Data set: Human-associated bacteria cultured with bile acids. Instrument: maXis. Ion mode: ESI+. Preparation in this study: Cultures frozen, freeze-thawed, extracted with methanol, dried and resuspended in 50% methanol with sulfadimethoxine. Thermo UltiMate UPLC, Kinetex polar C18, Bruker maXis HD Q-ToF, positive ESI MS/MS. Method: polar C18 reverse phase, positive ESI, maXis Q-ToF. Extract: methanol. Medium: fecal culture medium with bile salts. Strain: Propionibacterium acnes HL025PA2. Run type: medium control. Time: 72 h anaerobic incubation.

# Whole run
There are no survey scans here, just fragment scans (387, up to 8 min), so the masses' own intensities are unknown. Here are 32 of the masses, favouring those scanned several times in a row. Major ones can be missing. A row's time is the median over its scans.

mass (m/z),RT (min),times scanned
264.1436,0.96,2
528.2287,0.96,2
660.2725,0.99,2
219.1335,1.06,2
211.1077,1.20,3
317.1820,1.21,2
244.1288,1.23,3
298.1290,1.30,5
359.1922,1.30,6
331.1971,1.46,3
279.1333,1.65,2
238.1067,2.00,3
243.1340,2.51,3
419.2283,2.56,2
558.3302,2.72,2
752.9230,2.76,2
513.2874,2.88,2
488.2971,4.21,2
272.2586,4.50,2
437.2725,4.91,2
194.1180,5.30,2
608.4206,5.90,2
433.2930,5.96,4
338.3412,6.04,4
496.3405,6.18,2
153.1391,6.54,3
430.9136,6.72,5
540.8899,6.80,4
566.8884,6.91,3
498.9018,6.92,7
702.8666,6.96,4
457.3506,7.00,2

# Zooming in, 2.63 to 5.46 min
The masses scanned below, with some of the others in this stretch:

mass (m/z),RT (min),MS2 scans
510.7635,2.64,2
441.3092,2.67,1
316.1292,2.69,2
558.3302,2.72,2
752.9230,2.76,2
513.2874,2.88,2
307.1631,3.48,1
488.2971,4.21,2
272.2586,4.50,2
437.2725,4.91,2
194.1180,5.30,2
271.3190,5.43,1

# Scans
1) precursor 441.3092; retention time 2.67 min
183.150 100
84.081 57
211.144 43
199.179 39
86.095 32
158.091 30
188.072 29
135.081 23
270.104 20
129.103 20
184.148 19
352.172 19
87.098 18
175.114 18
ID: Ion formula probably C22H41N4O5+. A better scan would help confirm this. (p = 0.58).
Peak formulas, by exact mass:
84.081 C5H10N+
135.081 C9H11O+
183.150 C10H19N2O+
188.072 C11H10NO2+
211.144 C11H19N2O2+

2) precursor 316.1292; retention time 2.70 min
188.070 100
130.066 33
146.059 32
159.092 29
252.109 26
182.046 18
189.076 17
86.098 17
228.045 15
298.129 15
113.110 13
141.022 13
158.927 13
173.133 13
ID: Ion formula C16H18N3O4+; adduct and structure open.

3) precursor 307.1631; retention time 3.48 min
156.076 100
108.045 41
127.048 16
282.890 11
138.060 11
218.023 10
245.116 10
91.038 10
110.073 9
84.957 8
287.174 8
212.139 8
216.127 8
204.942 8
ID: C14H24N2NaO4+; most likely C14H24N2O4 as [M+Na]+. No structure assigned. This ion alone may not settle the call. (p = 0.72).
Peak formulas, by exact mass:
108.045 C6H6NO+
127.048 C3H8N2NaO2+
245.116 C13H18NaO3+

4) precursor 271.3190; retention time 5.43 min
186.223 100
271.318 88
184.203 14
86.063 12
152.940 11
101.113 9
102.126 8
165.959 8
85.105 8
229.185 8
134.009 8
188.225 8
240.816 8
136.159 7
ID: Ion formula probably C18H40N+. What was isolated is the M+1 isotope of that ion. (p = 0.80)

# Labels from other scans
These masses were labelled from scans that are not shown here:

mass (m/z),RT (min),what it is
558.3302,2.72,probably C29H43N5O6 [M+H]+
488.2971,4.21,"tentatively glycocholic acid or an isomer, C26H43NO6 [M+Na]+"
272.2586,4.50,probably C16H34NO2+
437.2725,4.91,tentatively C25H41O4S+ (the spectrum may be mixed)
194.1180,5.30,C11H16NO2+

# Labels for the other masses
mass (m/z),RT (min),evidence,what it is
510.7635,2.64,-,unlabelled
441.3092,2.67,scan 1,tentatively C22H41N4O5+
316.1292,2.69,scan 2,probably C16H18N3O4+
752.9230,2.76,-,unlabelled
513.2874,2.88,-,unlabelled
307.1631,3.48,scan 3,probably C14H24N2O4 [M+Na]+
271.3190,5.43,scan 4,perhaps an isotope peak of C18H40N+